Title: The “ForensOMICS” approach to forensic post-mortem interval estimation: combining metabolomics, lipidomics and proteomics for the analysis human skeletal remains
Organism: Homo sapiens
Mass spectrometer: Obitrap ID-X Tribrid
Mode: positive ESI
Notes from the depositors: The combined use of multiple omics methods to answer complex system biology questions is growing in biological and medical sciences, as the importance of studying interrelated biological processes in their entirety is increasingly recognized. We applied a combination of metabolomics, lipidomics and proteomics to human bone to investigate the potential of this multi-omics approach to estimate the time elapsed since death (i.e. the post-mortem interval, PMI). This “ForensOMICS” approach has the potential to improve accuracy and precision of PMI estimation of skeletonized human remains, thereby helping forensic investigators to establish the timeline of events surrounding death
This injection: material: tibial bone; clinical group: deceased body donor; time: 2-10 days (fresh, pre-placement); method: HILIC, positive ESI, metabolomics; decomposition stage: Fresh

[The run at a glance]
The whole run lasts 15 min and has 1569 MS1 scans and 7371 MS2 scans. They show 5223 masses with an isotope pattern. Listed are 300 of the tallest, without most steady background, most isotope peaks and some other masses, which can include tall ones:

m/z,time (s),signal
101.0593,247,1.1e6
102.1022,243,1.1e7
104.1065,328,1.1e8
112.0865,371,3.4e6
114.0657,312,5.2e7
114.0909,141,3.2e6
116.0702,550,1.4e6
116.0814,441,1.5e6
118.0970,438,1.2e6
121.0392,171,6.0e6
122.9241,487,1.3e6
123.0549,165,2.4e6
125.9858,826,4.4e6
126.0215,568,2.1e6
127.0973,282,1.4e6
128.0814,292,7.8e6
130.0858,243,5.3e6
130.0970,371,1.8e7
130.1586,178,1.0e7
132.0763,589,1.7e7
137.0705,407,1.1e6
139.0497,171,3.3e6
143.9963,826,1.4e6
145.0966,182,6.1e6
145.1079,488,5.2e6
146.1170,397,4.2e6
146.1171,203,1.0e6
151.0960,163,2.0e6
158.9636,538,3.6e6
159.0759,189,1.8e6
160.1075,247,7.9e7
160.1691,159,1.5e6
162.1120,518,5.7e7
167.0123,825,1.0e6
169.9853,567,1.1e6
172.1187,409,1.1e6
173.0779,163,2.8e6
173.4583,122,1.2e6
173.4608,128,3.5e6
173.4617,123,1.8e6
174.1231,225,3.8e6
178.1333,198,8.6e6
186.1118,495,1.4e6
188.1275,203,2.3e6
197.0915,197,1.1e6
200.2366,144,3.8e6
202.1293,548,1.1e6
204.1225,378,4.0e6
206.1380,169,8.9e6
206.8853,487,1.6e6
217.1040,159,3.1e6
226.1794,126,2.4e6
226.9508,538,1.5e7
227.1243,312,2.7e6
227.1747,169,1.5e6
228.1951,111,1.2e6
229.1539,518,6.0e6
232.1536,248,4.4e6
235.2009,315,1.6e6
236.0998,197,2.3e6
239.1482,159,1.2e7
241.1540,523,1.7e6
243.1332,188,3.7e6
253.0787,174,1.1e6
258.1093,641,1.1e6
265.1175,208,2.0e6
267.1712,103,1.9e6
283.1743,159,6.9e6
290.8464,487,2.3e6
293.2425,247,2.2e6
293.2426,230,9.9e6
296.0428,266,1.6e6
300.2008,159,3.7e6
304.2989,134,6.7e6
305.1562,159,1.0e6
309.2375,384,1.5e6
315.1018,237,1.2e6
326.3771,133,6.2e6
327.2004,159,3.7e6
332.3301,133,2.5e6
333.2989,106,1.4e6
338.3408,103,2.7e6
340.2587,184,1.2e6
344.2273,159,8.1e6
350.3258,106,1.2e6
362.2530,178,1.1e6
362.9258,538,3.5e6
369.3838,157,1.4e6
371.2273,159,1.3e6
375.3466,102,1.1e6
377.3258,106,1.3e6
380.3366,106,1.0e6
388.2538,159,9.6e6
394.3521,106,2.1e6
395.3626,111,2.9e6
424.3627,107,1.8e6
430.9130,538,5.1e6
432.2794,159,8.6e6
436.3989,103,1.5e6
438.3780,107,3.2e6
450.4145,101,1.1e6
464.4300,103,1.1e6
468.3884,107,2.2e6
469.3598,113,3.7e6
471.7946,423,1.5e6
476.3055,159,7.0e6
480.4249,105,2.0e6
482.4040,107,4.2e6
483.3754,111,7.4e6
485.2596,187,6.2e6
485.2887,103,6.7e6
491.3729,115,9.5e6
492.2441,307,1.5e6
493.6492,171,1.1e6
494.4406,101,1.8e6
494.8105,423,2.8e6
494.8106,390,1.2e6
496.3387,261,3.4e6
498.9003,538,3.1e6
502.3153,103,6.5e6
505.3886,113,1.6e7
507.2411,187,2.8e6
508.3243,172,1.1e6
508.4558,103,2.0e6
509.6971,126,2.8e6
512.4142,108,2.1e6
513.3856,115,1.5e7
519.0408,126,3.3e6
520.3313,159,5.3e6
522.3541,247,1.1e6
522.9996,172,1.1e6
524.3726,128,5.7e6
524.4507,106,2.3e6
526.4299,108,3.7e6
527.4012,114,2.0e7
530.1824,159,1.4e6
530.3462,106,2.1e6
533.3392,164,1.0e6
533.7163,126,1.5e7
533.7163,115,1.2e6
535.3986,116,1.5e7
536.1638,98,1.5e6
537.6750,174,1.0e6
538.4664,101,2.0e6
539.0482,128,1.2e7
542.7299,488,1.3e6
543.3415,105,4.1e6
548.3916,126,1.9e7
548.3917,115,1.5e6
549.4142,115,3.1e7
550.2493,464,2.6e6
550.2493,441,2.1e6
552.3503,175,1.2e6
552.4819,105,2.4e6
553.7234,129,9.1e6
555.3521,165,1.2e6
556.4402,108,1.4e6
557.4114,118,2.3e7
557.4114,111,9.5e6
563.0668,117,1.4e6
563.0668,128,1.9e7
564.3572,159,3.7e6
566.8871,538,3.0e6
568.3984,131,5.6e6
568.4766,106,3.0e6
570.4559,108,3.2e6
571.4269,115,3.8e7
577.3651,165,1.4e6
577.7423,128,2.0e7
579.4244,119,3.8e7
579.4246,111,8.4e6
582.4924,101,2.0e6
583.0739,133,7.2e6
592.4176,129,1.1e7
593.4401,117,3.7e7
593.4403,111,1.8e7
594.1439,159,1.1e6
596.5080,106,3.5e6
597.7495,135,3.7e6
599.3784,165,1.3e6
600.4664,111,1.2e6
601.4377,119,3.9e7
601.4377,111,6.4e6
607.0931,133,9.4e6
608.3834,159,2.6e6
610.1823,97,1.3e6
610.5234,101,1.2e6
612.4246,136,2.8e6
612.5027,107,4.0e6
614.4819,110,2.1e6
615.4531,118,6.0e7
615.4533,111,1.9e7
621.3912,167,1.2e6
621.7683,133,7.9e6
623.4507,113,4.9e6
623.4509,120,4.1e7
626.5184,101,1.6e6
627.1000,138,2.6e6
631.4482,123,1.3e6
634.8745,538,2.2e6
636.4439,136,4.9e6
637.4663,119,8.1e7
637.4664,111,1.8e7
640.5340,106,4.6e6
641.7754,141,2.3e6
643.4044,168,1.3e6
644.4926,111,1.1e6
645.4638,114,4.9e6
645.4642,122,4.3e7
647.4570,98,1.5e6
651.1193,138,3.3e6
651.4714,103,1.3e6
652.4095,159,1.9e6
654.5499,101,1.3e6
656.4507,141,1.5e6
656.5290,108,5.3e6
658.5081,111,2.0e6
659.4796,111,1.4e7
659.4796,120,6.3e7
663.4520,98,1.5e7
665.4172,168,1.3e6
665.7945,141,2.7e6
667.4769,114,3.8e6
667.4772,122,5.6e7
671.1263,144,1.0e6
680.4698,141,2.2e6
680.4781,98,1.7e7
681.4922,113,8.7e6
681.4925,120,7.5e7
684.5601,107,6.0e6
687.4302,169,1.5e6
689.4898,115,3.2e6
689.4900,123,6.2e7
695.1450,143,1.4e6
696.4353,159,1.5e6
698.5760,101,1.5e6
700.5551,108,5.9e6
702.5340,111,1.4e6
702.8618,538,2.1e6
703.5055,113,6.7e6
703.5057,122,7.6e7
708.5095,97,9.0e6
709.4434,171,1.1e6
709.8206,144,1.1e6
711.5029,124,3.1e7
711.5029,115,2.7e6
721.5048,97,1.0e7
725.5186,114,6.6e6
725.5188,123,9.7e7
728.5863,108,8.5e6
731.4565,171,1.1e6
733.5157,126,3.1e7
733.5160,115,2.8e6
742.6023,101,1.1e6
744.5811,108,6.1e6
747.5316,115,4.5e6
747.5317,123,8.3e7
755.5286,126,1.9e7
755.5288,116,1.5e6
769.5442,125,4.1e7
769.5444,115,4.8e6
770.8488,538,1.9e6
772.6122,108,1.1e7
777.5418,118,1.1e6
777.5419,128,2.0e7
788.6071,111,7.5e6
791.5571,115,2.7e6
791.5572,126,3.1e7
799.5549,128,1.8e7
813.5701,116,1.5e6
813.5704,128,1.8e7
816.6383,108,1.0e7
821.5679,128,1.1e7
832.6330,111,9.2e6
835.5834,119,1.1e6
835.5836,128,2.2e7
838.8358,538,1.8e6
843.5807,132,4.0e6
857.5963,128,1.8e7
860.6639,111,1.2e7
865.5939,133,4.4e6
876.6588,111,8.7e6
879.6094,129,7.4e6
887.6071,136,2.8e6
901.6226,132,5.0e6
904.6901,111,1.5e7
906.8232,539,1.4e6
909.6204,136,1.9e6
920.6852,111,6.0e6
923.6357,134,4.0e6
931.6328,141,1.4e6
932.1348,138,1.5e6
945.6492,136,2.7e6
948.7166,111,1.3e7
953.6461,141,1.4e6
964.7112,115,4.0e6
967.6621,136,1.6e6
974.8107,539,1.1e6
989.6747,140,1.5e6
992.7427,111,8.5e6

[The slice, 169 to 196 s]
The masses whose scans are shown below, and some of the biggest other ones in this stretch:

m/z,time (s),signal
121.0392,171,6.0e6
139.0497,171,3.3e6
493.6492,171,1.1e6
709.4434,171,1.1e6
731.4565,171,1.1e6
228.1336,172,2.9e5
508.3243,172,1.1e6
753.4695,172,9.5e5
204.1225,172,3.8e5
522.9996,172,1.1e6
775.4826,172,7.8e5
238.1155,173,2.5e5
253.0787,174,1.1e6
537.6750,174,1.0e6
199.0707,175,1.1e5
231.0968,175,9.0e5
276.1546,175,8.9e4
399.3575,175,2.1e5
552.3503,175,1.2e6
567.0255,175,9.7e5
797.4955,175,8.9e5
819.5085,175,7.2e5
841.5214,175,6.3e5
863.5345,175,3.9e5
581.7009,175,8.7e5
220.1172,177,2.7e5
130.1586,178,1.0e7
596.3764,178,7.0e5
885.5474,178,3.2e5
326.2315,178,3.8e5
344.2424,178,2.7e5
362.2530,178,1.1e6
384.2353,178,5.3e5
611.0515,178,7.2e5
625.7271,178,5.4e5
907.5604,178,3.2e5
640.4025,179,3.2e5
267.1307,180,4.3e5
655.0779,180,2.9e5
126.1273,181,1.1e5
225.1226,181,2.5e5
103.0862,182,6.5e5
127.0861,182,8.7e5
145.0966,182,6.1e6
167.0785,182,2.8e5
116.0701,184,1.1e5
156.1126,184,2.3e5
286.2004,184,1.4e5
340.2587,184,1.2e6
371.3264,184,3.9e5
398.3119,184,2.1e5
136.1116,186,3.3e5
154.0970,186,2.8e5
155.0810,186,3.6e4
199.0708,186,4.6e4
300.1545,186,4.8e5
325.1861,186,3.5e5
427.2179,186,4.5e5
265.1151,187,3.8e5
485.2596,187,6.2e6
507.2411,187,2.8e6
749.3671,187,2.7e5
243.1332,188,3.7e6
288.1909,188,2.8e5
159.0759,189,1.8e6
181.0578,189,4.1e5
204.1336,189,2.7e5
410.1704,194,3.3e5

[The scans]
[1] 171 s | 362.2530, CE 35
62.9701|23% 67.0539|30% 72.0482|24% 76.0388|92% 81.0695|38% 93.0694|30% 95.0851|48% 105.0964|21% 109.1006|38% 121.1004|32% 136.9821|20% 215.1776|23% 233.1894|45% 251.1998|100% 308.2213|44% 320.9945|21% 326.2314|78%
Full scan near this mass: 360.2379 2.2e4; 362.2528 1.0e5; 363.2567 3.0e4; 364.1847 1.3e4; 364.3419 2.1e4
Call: Ion C18H36NO6+, likely [M+H]+ of C18H35NO6; structure open. Estimated probability 0.93.
Chance of each structure for C18H35NO6 [M+H]+:
O=C(O)CNC(=O)CCCCCCCC(O)C(O)CCCCCCO (in silico): 0.19
none of these: 0.81
Fragment ions:
326.2314 = C18H32NO4+ loss of 2 H2O
308.2213 = C18H30NO3+ loss of 3 H2O
251.1998 = C16H27O2+
233.1894 = C16H25O+
215.1776 = C16H23+
121.1004 = C9H13+
109.1006 = C8H13+
95.0851 = C7H11+
93.0694 = C7H9+
81.0695 = C6H9+
76.0388 = C2H6NO2+
67.0539 = C5H7+

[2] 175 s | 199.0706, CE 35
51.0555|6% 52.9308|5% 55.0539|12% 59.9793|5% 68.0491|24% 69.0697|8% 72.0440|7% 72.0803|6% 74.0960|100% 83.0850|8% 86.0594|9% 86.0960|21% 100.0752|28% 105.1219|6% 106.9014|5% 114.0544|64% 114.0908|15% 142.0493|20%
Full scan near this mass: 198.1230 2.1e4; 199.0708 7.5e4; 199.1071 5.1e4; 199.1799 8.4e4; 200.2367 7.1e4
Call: Ion formula C8H11N2O4+; adduct and structure open. Estimated probability 0.98. The spectrum may be mixed.
Fragment ions:
142.0493 = C6H8NO3+ loss of C2H3NO
114.0544 = C5H8NO2+ loss of C3H3NO2
100.0752 = C5H10NO+ loss of C3HNO3
86.0594 = C4H8NO+
83.0850 = C6H11+
72.0440 = C3H6NO+
69.0697 = C5H9+
68.0491 = C4H6N+
55.0539 = C4H7+

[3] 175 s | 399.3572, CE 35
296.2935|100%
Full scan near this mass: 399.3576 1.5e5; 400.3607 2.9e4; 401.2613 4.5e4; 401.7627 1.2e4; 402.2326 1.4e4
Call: Ion C23H47N2O3+, likely [M+H]+ of C23H46N2O3; structure open. Estimated probability 0.75.
Chance of each structure for C23H46N2O3 [M+H]+:
pendecamaine, CCCCCCCCCCCCCCCC(=O)NCCC[N+](C)(C)CC(=O)[O-]: 0.27
none of these: 0.73
Fragment ions:
296.2935 = C19H38NO+

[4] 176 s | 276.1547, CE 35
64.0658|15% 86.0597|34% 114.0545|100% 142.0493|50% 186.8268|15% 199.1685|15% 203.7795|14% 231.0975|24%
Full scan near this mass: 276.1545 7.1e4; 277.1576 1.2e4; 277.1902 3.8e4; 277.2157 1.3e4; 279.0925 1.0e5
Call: Tentative composition C11H22N3O5+. Estimated probability 0.64. Class: Carboxylic acids and derivatives.
Fragment ions:
142.0493 = C6H8NO3+
114.0545 = C5H8NO2+
86.0597 = C4H8NO+

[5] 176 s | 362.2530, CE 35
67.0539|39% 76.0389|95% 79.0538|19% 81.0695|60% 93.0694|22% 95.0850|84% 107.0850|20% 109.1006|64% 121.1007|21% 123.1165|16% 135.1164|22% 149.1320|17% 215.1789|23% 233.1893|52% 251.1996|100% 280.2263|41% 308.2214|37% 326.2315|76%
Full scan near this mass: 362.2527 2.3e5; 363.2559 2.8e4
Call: Ion C18H36NO6+, likely [M+H]+ of C18H35NO6; structure open. Estimated probability 0.98.
Chance of each structure for C18H35NO6 [M+H]+:
O=C(O)CNC(=O)CCCCCCCC(O)C(O)CCCCCCO (in silico): 0.16
none of these: 0.84
Fragment ions:
326.2315 = C18H32NO4+ loss of 2 H2O
308.2214 = C18H30NO3+ loss of 3 H2O
280.2263 = C17H30NO2+
251.1996 = C16H27O2+
233.1893 = C16H25O+
215.1789 = C16H23+
149.1320 = C11H17+
135.1164 = C10H15+
123.1165 = C9H15+
121.1007 = C9H13+
109.1006 = C8H13+
107.0850 = C8H11+
95.0850 = C7H11+
93.0694 = C7H9+
81.0695 = C6H9+
79.0538 = C6H7+
76.0389 = C2H6NO2+
67.0539 = C5H7+

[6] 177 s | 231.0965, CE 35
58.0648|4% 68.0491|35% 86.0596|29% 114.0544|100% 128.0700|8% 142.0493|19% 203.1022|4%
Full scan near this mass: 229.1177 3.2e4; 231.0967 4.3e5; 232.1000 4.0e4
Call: Ion formula C9H15N2O5+; adduct and structure open. Estimated probability 1.00.
Fragment ions:
142.0493 = C6H8NO3+ loss of C3H7NO2
128.0700 = C6H10NO2+
114.0544 = C5H8NO2+
86.0596 = C4H8NO+
68.0491 = C4H6N+
58.0648 = C3H8N+

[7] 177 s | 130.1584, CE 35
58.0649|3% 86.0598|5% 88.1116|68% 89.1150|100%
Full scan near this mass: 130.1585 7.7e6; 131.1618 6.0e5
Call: Ion formula C8H20N+; adduct and structure open. Some main peaks are unassigned, so the spectrum may be mixed.

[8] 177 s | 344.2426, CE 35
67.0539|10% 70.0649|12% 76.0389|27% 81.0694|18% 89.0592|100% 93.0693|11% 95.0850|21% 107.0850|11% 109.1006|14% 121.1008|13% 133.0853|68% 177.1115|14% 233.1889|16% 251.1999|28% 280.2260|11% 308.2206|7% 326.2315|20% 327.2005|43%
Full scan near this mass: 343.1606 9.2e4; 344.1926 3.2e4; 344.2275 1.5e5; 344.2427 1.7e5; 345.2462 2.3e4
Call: Ion C18H34NO5+, likely [M+H]+ of C18H33NO5; structure open. Estimated probability 0.87. The spectrum may be mixed.
Chance of each structure for C18H33NO5 [M+H]+:
O=C(O)CNC(=O)CCCCCCCCC(=O)CCCCCCO (in silico): 0.18
none of these: 0.82
Fragment ions:
326.2315 = C18H32NO4+ loss of H2O
308.2206 = C18H30NO3+ loss of 2 H2O
280.2260 = C17H30NO2+ loss of CH2O2 + H2O
251.1999 = C16H27O2+ loss of C2H7NO3
233.1889 = C16H25O+
121.1008 = C9H13+
109.1006 = C8H13+
107.0850 = C8H11+
95.0850 = C7H11+
93.0693 = C7H9+
81.0694 = C6H9+
76.0389 = C2H6NO2+
70.0649 = C4H8N+
67.0539 = C5H7+

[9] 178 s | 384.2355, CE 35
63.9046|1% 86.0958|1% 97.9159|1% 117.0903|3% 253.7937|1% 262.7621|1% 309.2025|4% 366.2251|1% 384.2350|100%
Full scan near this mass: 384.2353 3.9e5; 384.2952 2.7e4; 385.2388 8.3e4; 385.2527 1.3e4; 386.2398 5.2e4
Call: Elutes with scan 1, and together they fit one molecule, C18H35NO6, as [M+H]+ there and [M+Na]+ here. That would make the ion C18H35NNaO6+.
Fragment ions:
384.2350 = C18H35NNaO6+ (precursor)
309.2025 = C16H30NaO4+ loss of C2H5NO2
117.0903 = C6H13O2+
86.0958 = C5H12N+

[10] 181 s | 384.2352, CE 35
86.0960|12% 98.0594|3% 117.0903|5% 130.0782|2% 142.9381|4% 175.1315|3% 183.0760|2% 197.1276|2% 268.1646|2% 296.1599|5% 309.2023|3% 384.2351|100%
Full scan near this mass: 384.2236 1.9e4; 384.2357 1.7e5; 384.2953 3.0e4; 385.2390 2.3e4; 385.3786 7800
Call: Appears at about the same time as scan 1, and together they fit one molecule, C18H35NO6, as [M+H]+ there and [M+Na]+ here. So this ion is probably C18H35NNaO6+.
Fragment ions:
384.2351 = C18H35NNaO6+ (precursor)
309.2023 = C16H30NaO4+ loss of C2H5NO2
268.1646 = C15H24O4+•
175.1315 = C9H19O3+
117.0903 = C6H13O2+
98.0594 = C5H8NO+
86.0960 = C5H12N+

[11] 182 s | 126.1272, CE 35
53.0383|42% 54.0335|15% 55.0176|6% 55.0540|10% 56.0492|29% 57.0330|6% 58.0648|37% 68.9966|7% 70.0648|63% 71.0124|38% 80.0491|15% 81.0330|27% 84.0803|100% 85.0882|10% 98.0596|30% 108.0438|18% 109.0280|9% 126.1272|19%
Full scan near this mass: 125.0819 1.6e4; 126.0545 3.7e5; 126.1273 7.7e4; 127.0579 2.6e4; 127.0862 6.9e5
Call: Ion formula C8H16N+; adduct and structure open. Estimated probability 0.94.
Fragment ions:
126.1272 = C8H16N+ (precursor)
84.0803 = C5H10N+ loss of C3H6
70.0648 = C4H8N+ loss of C4H8
58.0648 = C3H8N+ loss of C5H8
56.0492 = C3H6N+ loss of C5H10
55.0540 = C4H7+ loss of C4H9N
54.0335 = C3H4N+ loss of C5H12
53.0383 = C4H5+ loss of C4H11N

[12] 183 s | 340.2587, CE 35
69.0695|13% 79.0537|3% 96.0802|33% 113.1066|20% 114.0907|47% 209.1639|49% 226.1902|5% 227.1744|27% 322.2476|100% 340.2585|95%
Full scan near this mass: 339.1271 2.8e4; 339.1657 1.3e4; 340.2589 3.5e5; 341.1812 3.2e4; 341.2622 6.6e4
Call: Ion formula C18H34N3O3+; adduct and structure open. Estimated probability 0.99.
Fragment ions:
340.2585 = C18H34N3O3+ (precursor)
322.2476 = C18H32N3O2+ loss of H2O
227.1744 = C12H23N2O2+
226.1902 = C12H24N3O+
209.1639 = C12H21N2O+
114.0907 = C6H12NO+
113.1066 = C6H13N2+
96.0802 = C6H10N+
69.0695 = C5H9+

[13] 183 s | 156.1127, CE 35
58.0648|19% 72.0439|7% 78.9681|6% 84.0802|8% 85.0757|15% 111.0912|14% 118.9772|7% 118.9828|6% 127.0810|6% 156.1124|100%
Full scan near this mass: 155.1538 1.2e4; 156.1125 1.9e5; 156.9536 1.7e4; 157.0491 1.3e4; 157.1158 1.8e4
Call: Ion formula C7H14N3O+; adduct and structure open. Estimated probability 0.99.
Fragment ions:
156.1124 = C7H14N3O+ (precursor)
111.0912 = C6H11N2+ loss of CH3NO
85.0757 = C4H9N2+ loss of C3H5NO
84.0802 = C5H10N+ loss of C2H4N2O
72.0439 = C3H6NO+ loss of C4H8N2
58.0648 = C3H8N+ loss of C4H6N2O

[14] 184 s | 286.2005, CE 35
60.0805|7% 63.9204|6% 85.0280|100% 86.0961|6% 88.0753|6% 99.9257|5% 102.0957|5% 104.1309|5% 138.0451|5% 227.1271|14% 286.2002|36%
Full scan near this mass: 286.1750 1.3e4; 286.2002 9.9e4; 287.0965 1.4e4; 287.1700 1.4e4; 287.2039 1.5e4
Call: Level 3: CAR 8:1 | C15H27NO4 | [M+H]+.
Fragment ions:
286.2002 = C15H28NO4+ (precursor)
227.1271 = C12H19O4+ loss of C3H9N
88.0753 = C4H10NO+
86.0961 = C5H12N+
85.0280 = C4H5O2+
60.0805 = C3H10N+

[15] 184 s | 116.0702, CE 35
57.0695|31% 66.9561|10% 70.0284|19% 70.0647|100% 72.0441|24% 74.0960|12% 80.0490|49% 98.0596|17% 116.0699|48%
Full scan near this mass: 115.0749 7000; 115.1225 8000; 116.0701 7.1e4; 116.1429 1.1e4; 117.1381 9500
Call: Ion formula C5H10NO2+; adduct and structure open. Estimated probability 0.99.
Fragment ions:
116.0699 = C5H10NO2+ (precursor)
98.0596 = C5H8NO+ loss of H2O
80.0490 = C5H6N+ loss of 2 H2O
72.0441 = C3H6NO+ loss of C2H4O
70.0647 = C4H8N+ loss of CH2O2
70.0284 = C3H4NO+ loss of C2H6O
57.0695 = C4H9+ loss of CHNO2

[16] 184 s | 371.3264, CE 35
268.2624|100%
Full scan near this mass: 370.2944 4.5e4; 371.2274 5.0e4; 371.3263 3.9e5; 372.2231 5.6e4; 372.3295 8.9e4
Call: Ion formula C21H43N2O3+; adduct and structure open. Estimated probability 1.00.
Fragment ions:
268.2624 = C17H34NO+

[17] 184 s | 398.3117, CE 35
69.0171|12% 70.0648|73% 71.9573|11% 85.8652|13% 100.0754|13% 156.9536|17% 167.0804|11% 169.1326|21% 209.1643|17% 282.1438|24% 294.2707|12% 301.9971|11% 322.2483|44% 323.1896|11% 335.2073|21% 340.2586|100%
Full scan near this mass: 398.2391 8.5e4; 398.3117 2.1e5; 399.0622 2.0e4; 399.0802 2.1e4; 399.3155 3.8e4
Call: Not annotated.

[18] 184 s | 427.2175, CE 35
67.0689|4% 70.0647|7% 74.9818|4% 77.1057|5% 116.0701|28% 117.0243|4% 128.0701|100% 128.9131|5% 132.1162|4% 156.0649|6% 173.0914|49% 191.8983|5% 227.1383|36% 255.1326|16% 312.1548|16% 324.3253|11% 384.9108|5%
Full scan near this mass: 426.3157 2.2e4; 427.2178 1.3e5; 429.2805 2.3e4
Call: Tentative composition C19H31N4O7+. Estimated probability 0.57.
Fragment ions:
312.1548 = C14H22N3O5+
255.1326 = C12H19N2O4+
227.1383 = C11H19N2O3+
173.0914 = C7H13N2O3+
156.0649 = C7H10NO3+
128.0701 = C6H10NO2+
116.0701 = C5H10NO2+
70.0647 = C4H8N+

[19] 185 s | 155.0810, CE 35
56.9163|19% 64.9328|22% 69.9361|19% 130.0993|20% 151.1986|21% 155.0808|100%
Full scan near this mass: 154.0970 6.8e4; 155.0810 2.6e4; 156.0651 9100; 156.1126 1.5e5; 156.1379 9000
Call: Tentative composition C7H11N2O2+. Possibly formed in the source. Some main peaks are unassigned, so the spectrum may be mixed.

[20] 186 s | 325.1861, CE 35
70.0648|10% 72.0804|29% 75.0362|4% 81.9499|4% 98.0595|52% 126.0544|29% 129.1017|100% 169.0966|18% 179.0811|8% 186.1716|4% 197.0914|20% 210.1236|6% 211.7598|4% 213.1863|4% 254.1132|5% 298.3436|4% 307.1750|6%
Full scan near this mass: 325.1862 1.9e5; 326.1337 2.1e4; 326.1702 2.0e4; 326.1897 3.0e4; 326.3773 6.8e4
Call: Ion C15H25N4O4+, likely [M+H]+ of C15H24N4O4; structure open. Estimated probability 0.93.
Chance of each structure for C15H24N4O4 [M+H]+:
CC(NC(=O)C1CCCN1C=O)C(=O)NCC(=O)N1CCCC1 (in silico): 0.16
none of these: 0.84
Fragment ions:
307.1750 = C15H23N4O3+ loss of H2O
254.1132 = C11H16N3O4+ loss of C4H9N
210.1236 = C10H16N3O2+
197.0914 = C9H13N2O3+
179.0811 = C9H11N2O2+
169.0966 = C8H13N2O2+
129.1017 = C6H13N2O+
126.0544 = C6H8NO2+
98.0595 = C5H8NO+
72.0804 = C4H10N+
70.0648 = C4H8N+

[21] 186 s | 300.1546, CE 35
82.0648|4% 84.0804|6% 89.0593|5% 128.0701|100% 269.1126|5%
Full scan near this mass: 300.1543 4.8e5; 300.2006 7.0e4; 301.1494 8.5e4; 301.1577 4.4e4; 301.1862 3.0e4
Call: Ion C13H22N3O5+, likely [M+H]+ of C13H21N3O5; structure open. Estimated probability 1.00.
Fragment ions:
269.1126 = C12H17N2O5+ loss of CH5N
128.0701 = C6H10NO2+
89.0593 = C4H9O2+
84.0804 = C5H10N+

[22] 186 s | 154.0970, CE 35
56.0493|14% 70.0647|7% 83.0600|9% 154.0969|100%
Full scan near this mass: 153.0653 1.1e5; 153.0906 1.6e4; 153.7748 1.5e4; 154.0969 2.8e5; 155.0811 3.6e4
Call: Ion formula C7H12N3O+; adduct and structure open. Estimated probability 0.99.
Fragment ions:
154.0969 = C7H12N3O+ (precursor)
83.0600 = C4H7N2+ loss of C3H5NO
70.0647 = C4H8N+ loss of C3H4N2O
56.0493 = C3H6N+ loss of C4H6N2O

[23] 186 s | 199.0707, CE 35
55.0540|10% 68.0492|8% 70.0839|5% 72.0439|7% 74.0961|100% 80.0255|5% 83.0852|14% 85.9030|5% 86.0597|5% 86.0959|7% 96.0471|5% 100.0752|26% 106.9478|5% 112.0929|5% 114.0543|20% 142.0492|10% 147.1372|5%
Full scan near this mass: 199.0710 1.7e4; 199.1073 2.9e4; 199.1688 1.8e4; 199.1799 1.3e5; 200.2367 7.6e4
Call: Ion formula C8H11N2O4+; adduct and structure open. A better scan would help confirm this. Some main peaks are unassigned, so the spectrum may be mixed. The spectrum may be mixed.

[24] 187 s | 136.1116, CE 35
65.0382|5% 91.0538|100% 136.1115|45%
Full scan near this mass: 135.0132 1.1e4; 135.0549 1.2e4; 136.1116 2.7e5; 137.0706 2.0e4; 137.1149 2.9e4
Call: Ion formula C9H14N+; adduct and structure open. Estimated probability 1.00. Class: Benzene and substituted derivatives.
Fragment ions:
136.1115 = C9H14N+ (precursor)
91.0538 = C7H7+ loss of C2H7N
65.0382 = C5H5+ loss of C4H9N

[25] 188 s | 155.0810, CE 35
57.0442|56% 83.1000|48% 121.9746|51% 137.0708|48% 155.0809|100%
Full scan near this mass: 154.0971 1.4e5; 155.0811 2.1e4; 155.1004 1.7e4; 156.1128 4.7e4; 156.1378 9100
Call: Ion C7H11N2O2+, likely [M+H]+ of C7H10N2O2; structure open. Estimated probability 0.73.
Chance of each structure for C7H10N2O2 [M+H]+:
3-methyl-4-propanoyl-1,4-dihydropyrazol-5-one, CCC(=O)C1C(=O)NN=C1C: 0.09
3a-hydroxy-4,5,6,7-tetrahydro-2H-indazol-3-one, O=C1NN=C2CCCCC12O: 0.04
none of these: 0.87
Fragment ions:
155.0809 = C7H11N2O2+ (precursor)
137.0708 = C7H9N2O+ loss of H2O
57.0442 = C2H5N2+ loss of C5H6O2

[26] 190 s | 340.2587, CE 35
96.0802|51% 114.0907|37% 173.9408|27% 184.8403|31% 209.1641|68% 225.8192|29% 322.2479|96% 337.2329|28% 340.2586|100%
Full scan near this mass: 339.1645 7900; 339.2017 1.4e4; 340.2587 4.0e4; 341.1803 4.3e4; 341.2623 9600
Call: Tentatively O=C1CCCCCNC(=O)CCCCCNC(=O)CCCCCN1 (C18H33N3O3, [M+H]+). Estimated probability 0.69.
Chance of each structure for C18H33N3O3 [M+H]+:
O=C1CCCCCNC(=O)CCCCCNC(=O)CCCCCN1: 0.69
none of these: 0.31
Fragment ions:
340.2586 = C18H34N3O3+ (precursor)
322.2479 = C18H32N3O2+ loss of H2O
209.1641 = C12H21N2O+
114.0907 = C6H12NO+
96.0802 = C6H10N+

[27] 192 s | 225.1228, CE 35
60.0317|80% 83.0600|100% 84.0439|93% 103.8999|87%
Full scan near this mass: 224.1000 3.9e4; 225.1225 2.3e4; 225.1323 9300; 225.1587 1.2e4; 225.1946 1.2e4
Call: Tentative composition C11H17N2O3+. Estimated probability 0.90. The spectrum may be mixed.
Fragment ions:
84.0439 = C4H6NO+
83.0600 = C4H7N2+

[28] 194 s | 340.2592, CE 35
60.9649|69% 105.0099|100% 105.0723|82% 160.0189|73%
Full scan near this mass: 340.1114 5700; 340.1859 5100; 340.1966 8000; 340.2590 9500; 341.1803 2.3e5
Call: Tentative composition C18H34N3O3+. A better scan would help confirm this. Some main peaks are unassigned, so the spectrum may be mixed. The spectrum may be mixed.

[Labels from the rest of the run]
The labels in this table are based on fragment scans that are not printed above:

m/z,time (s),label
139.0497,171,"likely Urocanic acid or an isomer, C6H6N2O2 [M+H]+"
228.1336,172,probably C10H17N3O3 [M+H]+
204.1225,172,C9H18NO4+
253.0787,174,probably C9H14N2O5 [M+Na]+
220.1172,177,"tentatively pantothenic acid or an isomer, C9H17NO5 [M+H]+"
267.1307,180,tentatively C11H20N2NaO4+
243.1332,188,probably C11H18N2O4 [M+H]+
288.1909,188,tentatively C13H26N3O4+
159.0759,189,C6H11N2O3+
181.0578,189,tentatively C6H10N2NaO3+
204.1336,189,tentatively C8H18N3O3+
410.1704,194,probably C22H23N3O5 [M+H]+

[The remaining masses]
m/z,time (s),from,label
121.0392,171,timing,probably [M+H-H2O]+ of the molecule that gives 139.0497 (likely Urocanic acid or an isomer)
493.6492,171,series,"likely an ethoxylated polymer, one of a series with steps of C2H4O"
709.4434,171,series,"likely an ethoxylated polymer, one of a series with steps of C2H4O"
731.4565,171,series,"likely an ethoxylated polymer, one of a series with steps of C2H4O"
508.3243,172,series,"likely an ethoxylated polymer, one of a series with steps of C2H4O"
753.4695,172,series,"likely an ethoxylated polymer, one of a series with steps of C2H4O"
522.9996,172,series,"likely an ethoxylated polymer, one of a series with steps of C2H4O"
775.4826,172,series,"likely an ethoxylated polymer, one of a series with steps of C2H4O"
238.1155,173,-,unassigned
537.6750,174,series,"likely an ethoxylated polymer, one of a series with steps of C2H4O"
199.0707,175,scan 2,C8H11N2O4+ (the spectrum may be mixed)
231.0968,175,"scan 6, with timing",probably [M+H]+ of the molecule that gives 253.0787 (C9H14N2O5)
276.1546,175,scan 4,tentatively C11H22N3O5+
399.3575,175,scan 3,probably C23H46N2O3 [M+H]+
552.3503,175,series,"likely an ethoxylated polymer, one of a series with steps of C2H4O"
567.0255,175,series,"likely an ethoxylated polymer, one of a series with steps of C2H4O"
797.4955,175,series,"likely an ethoxylated polymer, one of a series with steps of C2H4O"
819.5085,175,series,"likely an ethoxylated polymer, one of a series with steps of C2H4O"
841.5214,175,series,"likely an ethoxylated polymer, one of a series with steps of C2H4O"
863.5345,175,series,"likely an ethoxylated polymer, one of a series with steps of C2H4O"
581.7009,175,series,"likely an ethoxylated polymer, one of a series with steps of C2H4O"
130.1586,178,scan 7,probably C8H20N+ (the spectrum may be mixed)
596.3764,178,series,"likely an ethoxylated polymer, one of a series with steps of C2H4O"
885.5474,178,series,"likely an ethoxylated polymer, one of a series with steps of C2H4O"
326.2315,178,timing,probably [M+H-2H2O]+ of the molecule that gives 362.2530 (C18H35NO6)
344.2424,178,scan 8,probably C18H33NO5 [M+H]+ (the spectrum may be mixed)
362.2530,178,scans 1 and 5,probably C18H35NO6 [M+H]+
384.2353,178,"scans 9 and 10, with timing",probably [M+Na]+ of the molecule that gives 362.2530 (C18H35NO6)
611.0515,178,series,"likely an ethoxylated polymer, one of a series with steps of C2H4O"
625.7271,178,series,"likely an ethoxylated polymer, one of a series with steps of C2H4O"
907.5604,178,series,"likely an ethoxylated polymer, one of a series with steps of C2H4O"
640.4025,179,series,"likely an ethoxylated polymer, one of a series with steps of C2H4O"
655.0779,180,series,"likely an ethoxylated polymer, one of a series with steps of C2H4O"
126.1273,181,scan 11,C8H16N+
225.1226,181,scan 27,tentatively C11H17N2O3+ (the spectrum may be mixed)
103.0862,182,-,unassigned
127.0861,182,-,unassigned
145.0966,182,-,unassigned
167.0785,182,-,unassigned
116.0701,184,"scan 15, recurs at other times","C5H10NO2+ (perhaps background, or a peak's tail)"
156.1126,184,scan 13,C7H14N3O+
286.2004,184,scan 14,"CAR 8:1, C15H27NO4 [M+H]+"
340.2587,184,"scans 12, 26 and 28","tentatively O=C1CCCCCNC(=O)CCCCCNC(=O)CCCCCN1, C18H33N3O3 [M+H]+, usually a lab contaminant"
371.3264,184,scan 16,C21H43N2O3+
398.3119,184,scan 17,unassigned
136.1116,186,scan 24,C9H14N+
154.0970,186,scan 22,C7H12N3O+
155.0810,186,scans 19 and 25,probably C7H10N2O2 [M+H]+
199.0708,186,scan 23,probably C8H11N2O4+ (the spectrum may be mixed)
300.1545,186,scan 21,probably C13H21N3O5 [M+H]+
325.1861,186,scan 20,probably C15H24N4O4 [M+H]+
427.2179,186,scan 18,tentatively C19H31N4O7+
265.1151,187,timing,probably [M+Na]+ of the molecule that gives 243.1332 (C11H18N2O4)
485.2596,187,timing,probably [2M+H]+ of the molecule that gives 243.1332 (C11H18N2O4)
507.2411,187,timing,probably [2M+Na]+ of the molecule that gives 243.1332 (C11H18N2O4)
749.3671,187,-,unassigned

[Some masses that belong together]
- At 171 s, 2 masses probably come from one molecule, likely Urocanic acid or an isomer (C6H6N2O2): 139.0497 [M+H]+ and 121.0392 [M+H-H2O]+.
- At 174 s, 2 masses probably come from one molecule, C9H14N2O5: 253.0787 [M+Na]+ and 231.0968 [M+H]+.
- At 178 s, 3 masses probably come from one molecule, C18H35NO6: 362.2530 [M+H]+, 384.2353 [M+Na]+ and 326.2315 [M+H-2H2O]+.
- At 188 s, 4 masses probably come from one molecule, C11H18N2O4: 243.1332 [M+H]+, 265.1151 [M+Na]+, 485.2596 [2M+H]+ and 507.2411 [2M+Na]+.